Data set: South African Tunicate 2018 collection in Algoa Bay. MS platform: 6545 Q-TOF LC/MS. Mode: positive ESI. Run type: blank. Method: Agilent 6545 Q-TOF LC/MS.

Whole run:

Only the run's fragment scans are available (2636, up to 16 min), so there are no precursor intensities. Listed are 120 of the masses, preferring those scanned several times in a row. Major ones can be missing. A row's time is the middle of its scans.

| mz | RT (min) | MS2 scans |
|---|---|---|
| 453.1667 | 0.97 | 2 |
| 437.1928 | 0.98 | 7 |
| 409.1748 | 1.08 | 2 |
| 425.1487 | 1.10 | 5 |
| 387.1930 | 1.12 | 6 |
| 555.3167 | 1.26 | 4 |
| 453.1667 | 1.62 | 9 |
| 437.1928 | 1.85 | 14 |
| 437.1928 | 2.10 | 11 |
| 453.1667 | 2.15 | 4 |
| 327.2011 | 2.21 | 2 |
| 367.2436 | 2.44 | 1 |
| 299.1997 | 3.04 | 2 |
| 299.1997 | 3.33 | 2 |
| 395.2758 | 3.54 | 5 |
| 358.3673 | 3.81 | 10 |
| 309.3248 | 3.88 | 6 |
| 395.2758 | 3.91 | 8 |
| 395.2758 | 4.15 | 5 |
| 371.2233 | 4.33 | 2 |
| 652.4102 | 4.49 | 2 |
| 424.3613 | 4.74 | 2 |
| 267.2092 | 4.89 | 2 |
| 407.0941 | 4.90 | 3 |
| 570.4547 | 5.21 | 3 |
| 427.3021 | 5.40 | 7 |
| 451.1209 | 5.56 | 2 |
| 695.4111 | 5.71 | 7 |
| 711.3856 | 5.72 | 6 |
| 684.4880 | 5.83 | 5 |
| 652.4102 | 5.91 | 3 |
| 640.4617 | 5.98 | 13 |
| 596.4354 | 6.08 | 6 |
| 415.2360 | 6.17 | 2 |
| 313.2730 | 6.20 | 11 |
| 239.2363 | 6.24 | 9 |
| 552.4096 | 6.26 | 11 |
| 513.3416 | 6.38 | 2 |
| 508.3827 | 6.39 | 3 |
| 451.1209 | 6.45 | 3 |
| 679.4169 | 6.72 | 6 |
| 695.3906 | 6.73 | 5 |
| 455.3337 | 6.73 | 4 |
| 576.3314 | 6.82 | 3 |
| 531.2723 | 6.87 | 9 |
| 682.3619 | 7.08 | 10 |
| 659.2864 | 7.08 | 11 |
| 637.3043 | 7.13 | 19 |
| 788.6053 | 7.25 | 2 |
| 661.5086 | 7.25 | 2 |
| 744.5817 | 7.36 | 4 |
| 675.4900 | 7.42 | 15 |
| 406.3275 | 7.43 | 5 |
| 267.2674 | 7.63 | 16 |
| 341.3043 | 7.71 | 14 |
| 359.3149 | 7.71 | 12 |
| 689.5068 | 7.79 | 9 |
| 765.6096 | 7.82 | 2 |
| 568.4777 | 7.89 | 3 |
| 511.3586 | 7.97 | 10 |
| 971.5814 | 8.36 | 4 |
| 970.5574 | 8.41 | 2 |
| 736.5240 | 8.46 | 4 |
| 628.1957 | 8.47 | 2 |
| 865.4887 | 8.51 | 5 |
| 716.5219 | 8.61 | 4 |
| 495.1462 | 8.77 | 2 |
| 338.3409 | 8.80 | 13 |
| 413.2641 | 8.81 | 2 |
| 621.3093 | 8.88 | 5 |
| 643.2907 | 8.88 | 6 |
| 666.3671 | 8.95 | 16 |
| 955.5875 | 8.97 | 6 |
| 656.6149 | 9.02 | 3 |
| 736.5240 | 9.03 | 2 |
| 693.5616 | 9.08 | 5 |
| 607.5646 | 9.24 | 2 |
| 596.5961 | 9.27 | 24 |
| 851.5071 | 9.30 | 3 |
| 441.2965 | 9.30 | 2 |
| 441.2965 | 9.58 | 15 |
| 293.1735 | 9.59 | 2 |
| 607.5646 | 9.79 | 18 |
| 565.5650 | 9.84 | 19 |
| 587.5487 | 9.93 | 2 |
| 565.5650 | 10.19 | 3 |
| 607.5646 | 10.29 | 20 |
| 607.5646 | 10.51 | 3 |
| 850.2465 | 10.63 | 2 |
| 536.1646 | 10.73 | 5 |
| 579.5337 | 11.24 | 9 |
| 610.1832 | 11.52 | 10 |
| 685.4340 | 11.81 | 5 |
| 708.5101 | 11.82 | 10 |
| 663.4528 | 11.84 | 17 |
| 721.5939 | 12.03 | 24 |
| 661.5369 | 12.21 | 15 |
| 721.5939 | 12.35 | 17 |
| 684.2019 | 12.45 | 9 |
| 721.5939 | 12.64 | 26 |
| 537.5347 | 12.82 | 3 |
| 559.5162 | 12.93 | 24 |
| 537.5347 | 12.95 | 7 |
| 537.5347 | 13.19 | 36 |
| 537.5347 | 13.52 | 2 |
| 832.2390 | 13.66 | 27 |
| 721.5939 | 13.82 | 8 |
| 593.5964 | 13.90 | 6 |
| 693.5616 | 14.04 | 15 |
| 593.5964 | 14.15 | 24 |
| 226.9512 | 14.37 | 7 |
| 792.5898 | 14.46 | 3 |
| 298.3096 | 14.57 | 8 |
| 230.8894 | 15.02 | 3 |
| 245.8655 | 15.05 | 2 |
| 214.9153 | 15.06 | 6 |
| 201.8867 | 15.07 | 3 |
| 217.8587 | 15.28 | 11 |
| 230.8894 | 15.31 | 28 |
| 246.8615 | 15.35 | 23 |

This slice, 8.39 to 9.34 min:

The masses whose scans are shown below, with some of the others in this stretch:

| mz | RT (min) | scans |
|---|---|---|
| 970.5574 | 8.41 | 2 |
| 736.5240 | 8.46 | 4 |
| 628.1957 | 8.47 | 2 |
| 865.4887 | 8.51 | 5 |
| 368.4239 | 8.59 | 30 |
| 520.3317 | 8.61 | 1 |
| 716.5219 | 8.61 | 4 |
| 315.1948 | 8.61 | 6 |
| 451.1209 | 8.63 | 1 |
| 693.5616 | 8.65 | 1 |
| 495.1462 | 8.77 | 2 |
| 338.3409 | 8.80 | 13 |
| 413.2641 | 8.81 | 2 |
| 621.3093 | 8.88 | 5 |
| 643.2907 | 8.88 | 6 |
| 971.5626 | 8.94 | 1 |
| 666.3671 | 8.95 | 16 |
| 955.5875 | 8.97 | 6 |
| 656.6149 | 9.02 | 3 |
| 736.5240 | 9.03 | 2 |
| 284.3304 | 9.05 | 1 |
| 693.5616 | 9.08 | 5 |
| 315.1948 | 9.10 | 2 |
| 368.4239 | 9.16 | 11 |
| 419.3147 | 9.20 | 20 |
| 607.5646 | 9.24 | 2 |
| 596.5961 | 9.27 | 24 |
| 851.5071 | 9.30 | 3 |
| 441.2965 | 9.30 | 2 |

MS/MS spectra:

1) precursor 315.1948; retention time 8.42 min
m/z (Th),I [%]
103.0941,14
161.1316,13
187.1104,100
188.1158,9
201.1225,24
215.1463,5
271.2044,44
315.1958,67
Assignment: Tentative composition C20H27O3+.

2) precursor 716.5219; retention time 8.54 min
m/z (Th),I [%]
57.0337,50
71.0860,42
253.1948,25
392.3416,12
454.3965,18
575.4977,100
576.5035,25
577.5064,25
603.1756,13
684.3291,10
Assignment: Likely formula C39H74NO8P ([M+H]+, ion C39H75NO8P+). Estimated probability 0.79. Class: Glycerophospholipids.
Peaks:
57.0337: C3H5O+
71.0860: C5H11+
253.1948: C19H25+

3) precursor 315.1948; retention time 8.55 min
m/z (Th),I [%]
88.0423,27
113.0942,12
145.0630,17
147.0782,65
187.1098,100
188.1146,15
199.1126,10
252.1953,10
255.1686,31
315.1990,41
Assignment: Likely formula C20H26O3 ([M+H]+, ion C20H27O3+). Much of the strong signal is not assigned to this ion.

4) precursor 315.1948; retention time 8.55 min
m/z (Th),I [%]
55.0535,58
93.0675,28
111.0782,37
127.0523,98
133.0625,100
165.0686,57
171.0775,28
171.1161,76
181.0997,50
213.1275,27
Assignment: Tentative composition C20H27O3+. This scan alone may not settle the call. Much of the strong signal is not assigned to this ion.

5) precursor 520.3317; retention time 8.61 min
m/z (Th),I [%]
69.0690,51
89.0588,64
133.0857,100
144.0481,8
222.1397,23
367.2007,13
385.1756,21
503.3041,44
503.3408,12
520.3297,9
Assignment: Likely undecaethylene glycol, OCCOCCOCCOCCOCCOCCOCCOCCOCCOCCOCCO (C22H46O12, [M+NH4]+). Estimated probability 0.83.
Peaks:
69.0690: C5H9+
89.0588: C4H9O2+ (piece *CCOCCO)
133.0857: C6H13O3+ (piece *CCOCCOCCO)
222.1397: C17H18+•
503.3041: C22H47O12+ (NH3 lost)
520.3297: C22H50NO12+ precursor
Possible structures for C22H46O12 [M+NH4]+ (probability):
undecaethylene glycol, OCCOCCOCCOCCOCCOCCOCCOCCOCCOCCOCCO, p=83%
other, p=17%

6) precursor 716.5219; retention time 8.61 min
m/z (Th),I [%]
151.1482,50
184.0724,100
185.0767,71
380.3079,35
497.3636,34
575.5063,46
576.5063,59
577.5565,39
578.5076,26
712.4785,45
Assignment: The ion is C39H75NO8P+. Estimated probability 1.00. Class: Glycerophospholipids.
Peaks:
151.1482: C11H19+
184.0724: C5H15NO4P+
497.3636: C28H52NO4P+•
575.5063: C37H67O4+
577.5565: C38H73O3+

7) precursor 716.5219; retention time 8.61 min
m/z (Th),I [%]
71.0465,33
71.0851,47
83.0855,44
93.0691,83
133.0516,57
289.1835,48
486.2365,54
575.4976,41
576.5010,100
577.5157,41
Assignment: The ion is C39H75NO8P+. Estimated probability 1.00. Class: Glycerophospholipids.
Peaks:
71.0851: C5H11+
83.0855: C6H11+
93.0691: C7H9+
133.0516: C8H7NO+•
289.1835: C21H23N+•
576.5010: C36H66NO4+
577.5157: C37H69O4+

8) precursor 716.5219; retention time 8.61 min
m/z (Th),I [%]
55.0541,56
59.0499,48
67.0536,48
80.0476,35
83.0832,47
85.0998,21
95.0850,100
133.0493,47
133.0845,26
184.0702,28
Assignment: Likely formula C39H71O8P ([M+NH4]+, ion C39H75NO8P+). Estimated probability 0.73. Class: Glycerophospholipids.
Peaks:
55.0541: C4H7+
59.0499: C3H7O+
67.0536: C5H7+
95.0850: C7H11+
133.0493: C5H9O4+

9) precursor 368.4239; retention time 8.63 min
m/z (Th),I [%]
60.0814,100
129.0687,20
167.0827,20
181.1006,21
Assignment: Likely docosyl(trimethyl)azanium, CCCCCCCCCCCCCCCCCCCCCC[N+](C)(C)C or a close isomer (C25H54N, [M]+). Estimated probability 0.72. Class: Organonitrogen compounds. This scan alone may not settle the call.
Peaks:
60.0814: C3H10N+

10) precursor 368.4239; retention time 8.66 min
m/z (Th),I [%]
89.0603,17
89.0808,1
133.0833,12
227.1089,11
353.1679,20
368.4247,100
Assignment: Tentative composition C25H54N+. This scan alone may not settle the call.

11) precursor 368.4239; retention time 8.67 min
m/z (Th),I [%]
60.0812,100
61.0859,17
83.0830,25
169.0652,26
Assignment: Likely docosyl(trimethyl)azanium, CCCCCCCCCCCCCCCCCCCCCC[N+](C)(C)C or a close isomer (C25H54N, [M]+). Estimated probability 0.73. Class: Organonitrogen compounds. This scan alone may not settle the call.
Peaks:
60.0812: C3H10N+

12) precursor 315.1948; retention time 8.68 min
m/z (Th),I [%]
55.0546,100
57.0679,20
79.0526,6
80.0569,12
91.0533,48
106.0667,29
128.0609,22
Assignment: The ion is C20H27O3+. This scan alone may not settle the call. Estimated probability 0.93.
Peaks:
55.0546: C4H7+
91.0533: C7H7+

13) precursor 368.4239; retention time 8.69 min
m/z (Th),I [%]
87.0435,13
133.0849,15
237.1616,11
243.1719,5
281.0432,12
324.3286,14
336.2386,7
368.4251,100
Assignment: Tentative composition C25H54N+. This scan alone may not settle the call.

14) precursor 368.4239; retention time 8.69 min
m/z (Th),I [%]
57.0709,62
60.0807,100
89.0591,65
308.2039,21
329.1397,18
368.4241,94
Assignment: Tentative composition C25H54N+. This scan alone may not settle the call.

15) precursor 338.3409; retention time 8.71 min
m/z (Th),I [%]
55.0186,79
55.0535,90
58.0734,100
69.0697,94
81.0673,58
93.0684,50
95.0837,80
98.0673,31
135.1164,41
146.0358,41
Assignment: Tentative composition C22H44NO+.

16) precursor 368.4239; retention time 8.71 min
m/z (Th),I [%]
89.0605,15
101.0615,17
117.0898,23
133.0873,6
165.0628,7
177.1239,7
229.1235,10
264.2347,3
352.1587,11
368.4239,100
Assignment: Tentative composition C25H54N+. This scan alone may not settle the call.

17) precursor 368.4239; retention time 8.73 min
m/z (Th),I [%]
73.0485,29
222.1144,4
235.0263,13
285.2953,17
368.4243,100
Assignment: Tentative composition C25H54N+. This scan alone may not settle the call.

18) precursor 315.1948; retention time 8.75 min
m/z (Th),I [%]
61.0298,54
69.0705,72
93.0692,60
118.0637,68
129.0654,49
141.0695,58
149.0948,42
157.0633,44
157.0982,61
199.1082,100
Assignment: The ion is C20H27O3+.

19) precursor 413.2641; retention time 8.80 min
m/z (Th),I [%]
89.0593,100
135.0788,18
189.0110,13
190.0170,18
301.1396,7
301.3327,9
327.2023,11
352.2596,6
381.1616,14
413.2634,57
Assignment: Tentative composition C24H38NaO4+. This scan alone may not settle the call. Estimated probability 0.73.
Peaks:
135.0788: C7H12NaO+
301.1396: C16H22NaO4+
413.2634: C24H38NaO4+ precursor

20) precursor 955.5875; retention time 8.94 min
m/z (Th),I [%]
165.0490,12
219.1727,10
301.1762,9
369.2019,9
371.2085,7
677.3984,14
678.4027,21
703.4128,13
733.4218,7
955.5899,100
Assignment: Formula: undetermined. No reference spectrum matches.

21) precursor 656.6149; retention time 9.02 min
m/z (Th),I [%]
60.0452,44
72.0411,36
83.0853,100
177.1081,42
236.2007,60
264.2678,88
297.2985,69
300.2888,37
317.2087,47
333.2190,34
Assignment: By mass alone: 83.0853 C6H11+, 60.0452 C2H6NO+. Formula: undetermined. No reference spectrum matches.

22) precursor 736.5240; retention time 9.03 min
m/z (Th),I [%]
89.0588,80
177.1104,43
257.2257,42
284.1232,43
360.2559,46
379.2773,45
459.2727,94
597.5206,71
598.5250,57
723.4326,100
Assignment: Tentative composition C42H75NO7P+. Estimated probability 0.80. Class: Glycerophospholipids. This scan alone may not settle the call.
Peaks:
257.2257: C19H29+
597.5206: C40H69O3+

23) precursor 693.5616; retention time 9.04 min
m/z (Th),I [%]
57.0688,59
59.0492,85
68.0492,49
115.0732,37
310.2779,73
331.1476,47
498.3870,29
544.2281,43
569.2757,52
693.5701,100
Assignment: By mass alone: 68.0492 C4H6N+, 59.0492 C3H7O+. Formula: undetermined. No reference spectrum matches.

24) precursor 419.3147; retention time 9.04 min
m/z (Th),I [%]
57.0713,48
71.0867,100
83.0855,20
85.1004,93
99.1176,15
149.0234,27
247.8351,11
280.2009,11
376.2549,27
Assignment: The ion is C26H43O4+. This scan alone may not settle the call.

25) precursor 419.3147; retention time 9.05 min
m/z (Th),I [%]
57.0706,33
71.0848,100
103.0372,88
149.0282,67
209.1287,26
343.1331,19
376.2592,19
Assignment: Likely formula C26H42O4 ([M+H]+, ion C26H43O4+). Much of the strong signal is not assigned to this ion.

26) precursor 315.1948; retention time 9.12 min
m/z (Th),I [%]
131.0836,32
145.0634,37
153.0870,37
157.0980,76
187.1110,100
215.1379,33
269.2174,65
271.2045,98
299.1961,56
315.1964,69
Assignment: Tentative composition C20H27O3+. Much of the strong signal is not assigned to this ion.

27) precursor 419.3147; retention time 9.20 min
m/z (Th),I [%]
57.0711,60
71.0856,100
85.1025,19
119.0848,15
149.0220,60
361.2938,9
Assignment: The ion is C26H43O4+. This scan alone may not settle the call.

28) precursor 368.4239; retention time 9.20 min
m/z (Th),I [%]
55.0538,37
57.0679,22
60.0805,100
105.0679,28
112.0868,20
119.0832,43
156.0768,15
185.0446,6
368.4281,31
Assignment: By mass alone: 60.0805 C3H10N+, 55.0538 C4H7+. Formula: undetermined. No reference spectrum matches.

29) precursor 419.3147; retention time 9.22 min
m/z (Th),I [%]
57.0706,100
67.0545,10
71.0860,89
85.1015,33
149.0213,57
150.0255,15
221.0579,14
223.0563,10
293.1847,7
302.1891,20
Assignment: By mass alone: 85.1015 C6H13+, 71.0860 C5H11+, 67.0545 C5H7+, 57.0706 C4H9+. Formula: undetermined. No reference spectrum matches.

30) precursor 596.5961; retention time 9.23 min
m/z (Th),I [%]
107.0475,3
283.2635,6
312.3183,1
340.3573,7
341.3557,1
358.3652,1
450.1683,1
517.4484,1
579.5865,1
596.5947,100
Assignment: The ion is C38H78NO3+. This scan alone may not settle the call. Estimated probability 0.97.
Peaks:
283.2635: C18H35O2+
340.3573: C22H46NO+
596.5947: C38H78NO3+ precursor

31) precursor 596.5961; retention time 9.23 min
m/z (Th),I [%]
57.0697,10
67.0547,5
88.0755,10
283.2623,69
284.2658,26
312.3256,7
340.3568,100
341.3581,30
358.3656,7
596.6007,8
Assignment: Tentative composition C38H78NO3+. Estimated probability 0.59.
Peaks:
57.0697: C4H9+
67.0547: C5H7+
88.0755: C4H10NO+
283.2623: C18H35O2+
312.3256: C20H42NO+
340.3568: C22H46NO+
596.6007: C38H78NO3+ precursor

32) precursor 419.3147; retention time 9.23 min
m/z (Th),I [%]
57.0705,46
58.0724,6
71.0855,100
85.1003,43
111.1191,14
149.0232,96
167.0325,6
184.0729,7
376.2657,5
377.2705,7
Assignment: Tentative formulas, best first: C26H43O4+ 0.82. If right, neutral C26H42O4, [M+H]+. Assuming C26H43O4+: fragment formulas: 377.2705 C23H37O4+, 149.0232 C8H5O3+, 85.1003 C6H13+, 71.0855 C5H11+, 57.0705 C4H9+. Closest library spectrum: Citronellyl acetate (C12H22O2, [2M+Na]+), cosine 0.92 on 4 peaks; too weak to name it.

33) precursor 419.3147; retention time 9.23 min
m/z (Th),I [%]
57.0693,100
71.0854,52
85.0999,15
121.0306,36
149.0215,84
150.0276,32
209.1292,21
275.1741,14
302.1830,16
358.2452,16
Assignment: The ion is C26H43O4+. This scan alone may not settle the call. Much of the strong signal is not assigned to this ion.

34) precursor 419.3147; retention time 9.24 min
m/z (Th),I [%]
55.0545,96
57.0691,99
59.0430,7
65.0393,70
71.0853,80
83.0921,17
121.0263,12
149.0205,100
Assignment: [M+H]+ of C26H42O4; a weak lead is Diisononyl phthalate, CC(C)CCCCCCOC(=O)c1ccccc1C(=O)OCCCCCCC(C)C or something close to it. Estimated probability 0.57. Class: Benzene and substituted derivatives.
Peaks:
55.0545: C4H7+
57.0691: C4H9+
65.0393: C5H5+
71.0853: C5H11+

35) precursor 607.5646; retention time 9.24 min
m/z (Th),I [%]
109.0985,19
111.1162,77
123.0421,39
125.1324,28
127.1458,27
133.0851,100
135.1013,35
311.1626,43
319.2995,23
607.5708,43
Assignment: Tentative formulas, best first: C39H75O4+ 0.66. If right, neutral C39H74O4, [M+H]+. Assuming C39H75O4+: assigned ions: 319.2995 C22H39O+, 135.1013 C6H15O3+, 125.1324 C9H17+, 111.1162 C8H15+. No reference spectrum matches.

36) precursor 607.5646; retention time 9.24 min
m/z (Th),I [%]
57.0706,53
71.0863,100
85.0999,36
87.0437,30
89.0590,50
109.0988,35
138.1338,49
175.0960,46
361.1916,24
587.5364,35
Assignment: Tentative composition C39H75O4+.
Peaks:
57.0706: C4H9+
71.0863: C5H11+
87.0437: C4H7O2+
175.0960: C8H15O4+

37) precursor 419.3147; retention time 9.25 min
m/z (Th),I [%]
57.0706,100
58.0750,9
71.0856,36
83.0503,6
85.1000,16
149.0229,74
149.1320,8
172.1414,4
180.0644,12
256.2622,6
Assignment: Tentative formulas, best first: C26H43O4+ 0.75. If right, neutral C26H42O4, [M+H]+. Assuming C26H43O4+: peaks explained: 149.1320 C11H17+, 149.0229 C8H5O3+, 71.0856 C5H11+, 57.0706 C4H9+. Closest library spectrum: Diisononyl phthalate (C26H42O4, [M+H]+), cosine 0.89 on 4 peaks; too weak to name it.

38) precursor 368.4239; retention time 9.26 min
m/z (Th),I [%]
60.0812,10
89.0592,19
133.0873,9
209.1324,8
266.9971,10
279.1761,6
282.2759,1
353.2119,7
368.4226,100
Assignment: By mass alone: 89.0592 C4H9O2+, 60.0812 C3H10N+. Possible markers: 89.0592 (polyethylene glycol unit). Formula: undetermined. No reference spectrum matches.

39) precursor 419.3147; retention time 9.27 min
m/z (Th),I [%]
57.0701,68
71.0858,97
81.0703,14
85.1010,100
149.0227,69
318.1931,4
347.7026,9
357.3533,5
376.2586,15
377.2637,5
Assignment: Tentative formulas, best first: C26H43O4+ 0.79. Assuming C26H43O4+: assigned ions: 149.0227 C8H5O3+, 85.1010 C6H13+, 81.0703 C6H9+, 71.0858 C5H11+, 57.0701 C4H9+. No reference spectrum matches.

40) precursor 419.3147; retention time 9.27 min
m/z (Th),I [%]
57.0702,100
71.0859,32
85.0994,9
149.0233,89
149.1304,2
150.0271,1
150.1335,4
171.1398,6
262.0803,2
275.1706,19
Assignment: Tentative formulas, best first: C26H43O4+ 0.67. If right, neutral C26H42O4, [M+H]+. Assuming C26H43O4+: fragment formulas: 149.0233 C8H5O3+, 71.0859 C5H11+, 57.0702 C4H9+. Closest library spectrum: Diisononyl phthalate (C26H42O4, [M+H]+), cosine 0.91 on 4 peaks; too weak to name it.

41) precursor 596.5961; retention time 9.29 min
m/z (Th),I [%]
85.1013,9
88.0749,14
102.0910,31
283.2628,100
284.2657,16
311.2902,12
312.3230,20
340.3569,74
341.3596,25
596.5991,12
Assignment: Tentative composition C38H78NO3+. Estimated probability 0.59.
Peaks:
85.1013: C6H13+
88.0749: C4H10NO+
102.0910: C5H12NO+
283.2628: C18H35O2+
340.3569: C22H46NO+
596.5991: C38H78NO3+ precursor

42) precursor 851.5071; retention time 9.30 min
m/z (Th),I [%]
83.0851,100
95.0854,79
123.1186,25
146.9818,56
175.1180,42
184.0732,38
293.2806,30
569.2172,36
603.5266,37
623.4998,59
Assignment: By mass alone: 95.0854 C7H11+, 83.0851 C6H11+. Formula: undetermined. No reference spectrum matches.

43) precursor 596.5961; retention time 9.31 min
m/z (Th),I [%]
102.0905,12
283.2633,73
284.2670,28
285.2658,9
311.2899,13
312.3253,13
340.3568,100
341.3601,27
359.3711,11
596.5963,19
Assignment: Tentative composition C38H78NO3+. Estimated probability 0.59.
Peaks:
102.0905: C5H12NO+
283.2633: C18H35O2+
312.3253: C20H42NO+
340.3568: C22H46NO+
596.5963: C38H78NO3+ precursor

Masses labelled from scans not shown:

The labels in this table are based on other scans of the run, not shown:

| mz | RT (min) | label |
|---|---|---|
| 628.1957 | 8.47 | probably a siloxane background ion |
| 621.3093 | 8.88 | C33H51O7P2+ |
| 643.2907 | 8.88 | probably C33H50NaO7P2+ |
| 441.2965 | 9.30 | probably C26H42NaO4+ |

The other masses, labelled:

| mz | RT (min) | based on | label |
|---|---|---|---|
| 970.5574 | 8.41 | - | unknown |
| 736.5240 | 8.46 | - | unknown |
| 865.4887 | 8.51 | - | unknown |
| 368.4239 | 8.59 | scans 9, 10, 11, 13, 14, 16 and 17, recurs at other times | likely docosyl(trimethyl)azanium or an isomer, C25H54N [M]+, usually a lab contaminant (perhaps background, or a peak's tail) |
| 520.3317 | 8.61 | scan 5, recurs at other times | likely undecaethylene glycol, C22H46O12 [M+NH4]+, usually a lab contaminant (perhaps background, or a peak's tail) |
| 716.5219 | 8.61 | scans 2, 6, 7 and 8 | probably C39H74NO8P [M+H]+ |
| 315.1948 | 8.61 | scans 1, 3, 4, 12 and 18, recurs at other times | probably C20H26O3 [M+H]+ (the spectrum may be mixed) (perhaps background, or a peak's tail) |
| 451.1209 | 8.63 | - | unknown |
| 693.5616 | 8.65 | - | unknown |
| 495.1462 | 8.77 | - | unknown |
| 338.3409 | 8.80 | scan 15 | tentatively C22H44NO+ |
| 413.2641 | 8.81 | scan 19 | tentatively C24H38NaO4+ |
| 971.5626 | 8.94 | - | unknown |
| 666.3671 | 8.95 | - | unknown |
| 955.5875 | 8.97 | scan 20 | unknown |
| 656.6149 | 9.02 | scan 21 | unknown |
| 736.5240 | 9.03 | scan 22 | tentatively C42H75NO7P+ |
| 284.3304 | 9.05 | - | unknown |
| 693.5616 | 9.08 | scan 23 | unknown |
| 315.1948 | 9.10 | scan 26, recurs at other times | tentatively C20H27O3+ (the spectrum may be mixed) (perhaps background, or a peak's tail) |
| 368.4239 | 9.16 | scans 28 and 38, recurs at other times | unknown (perhaps background, or a peak's tail) |
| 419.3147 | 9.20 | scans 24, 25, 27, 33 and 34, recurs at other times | tentatively Diisononyl phthalate or an isomer, C26H42O4 [M+H]+, usually a lab contaminant (perhaps background, or a peak's tail) |
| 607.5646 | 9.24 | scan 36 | tentatively C39H75O4+ |
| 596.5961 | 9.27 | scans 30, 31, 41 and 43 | probably C38H78NO3+ |
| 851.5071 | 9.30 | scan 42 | unknown |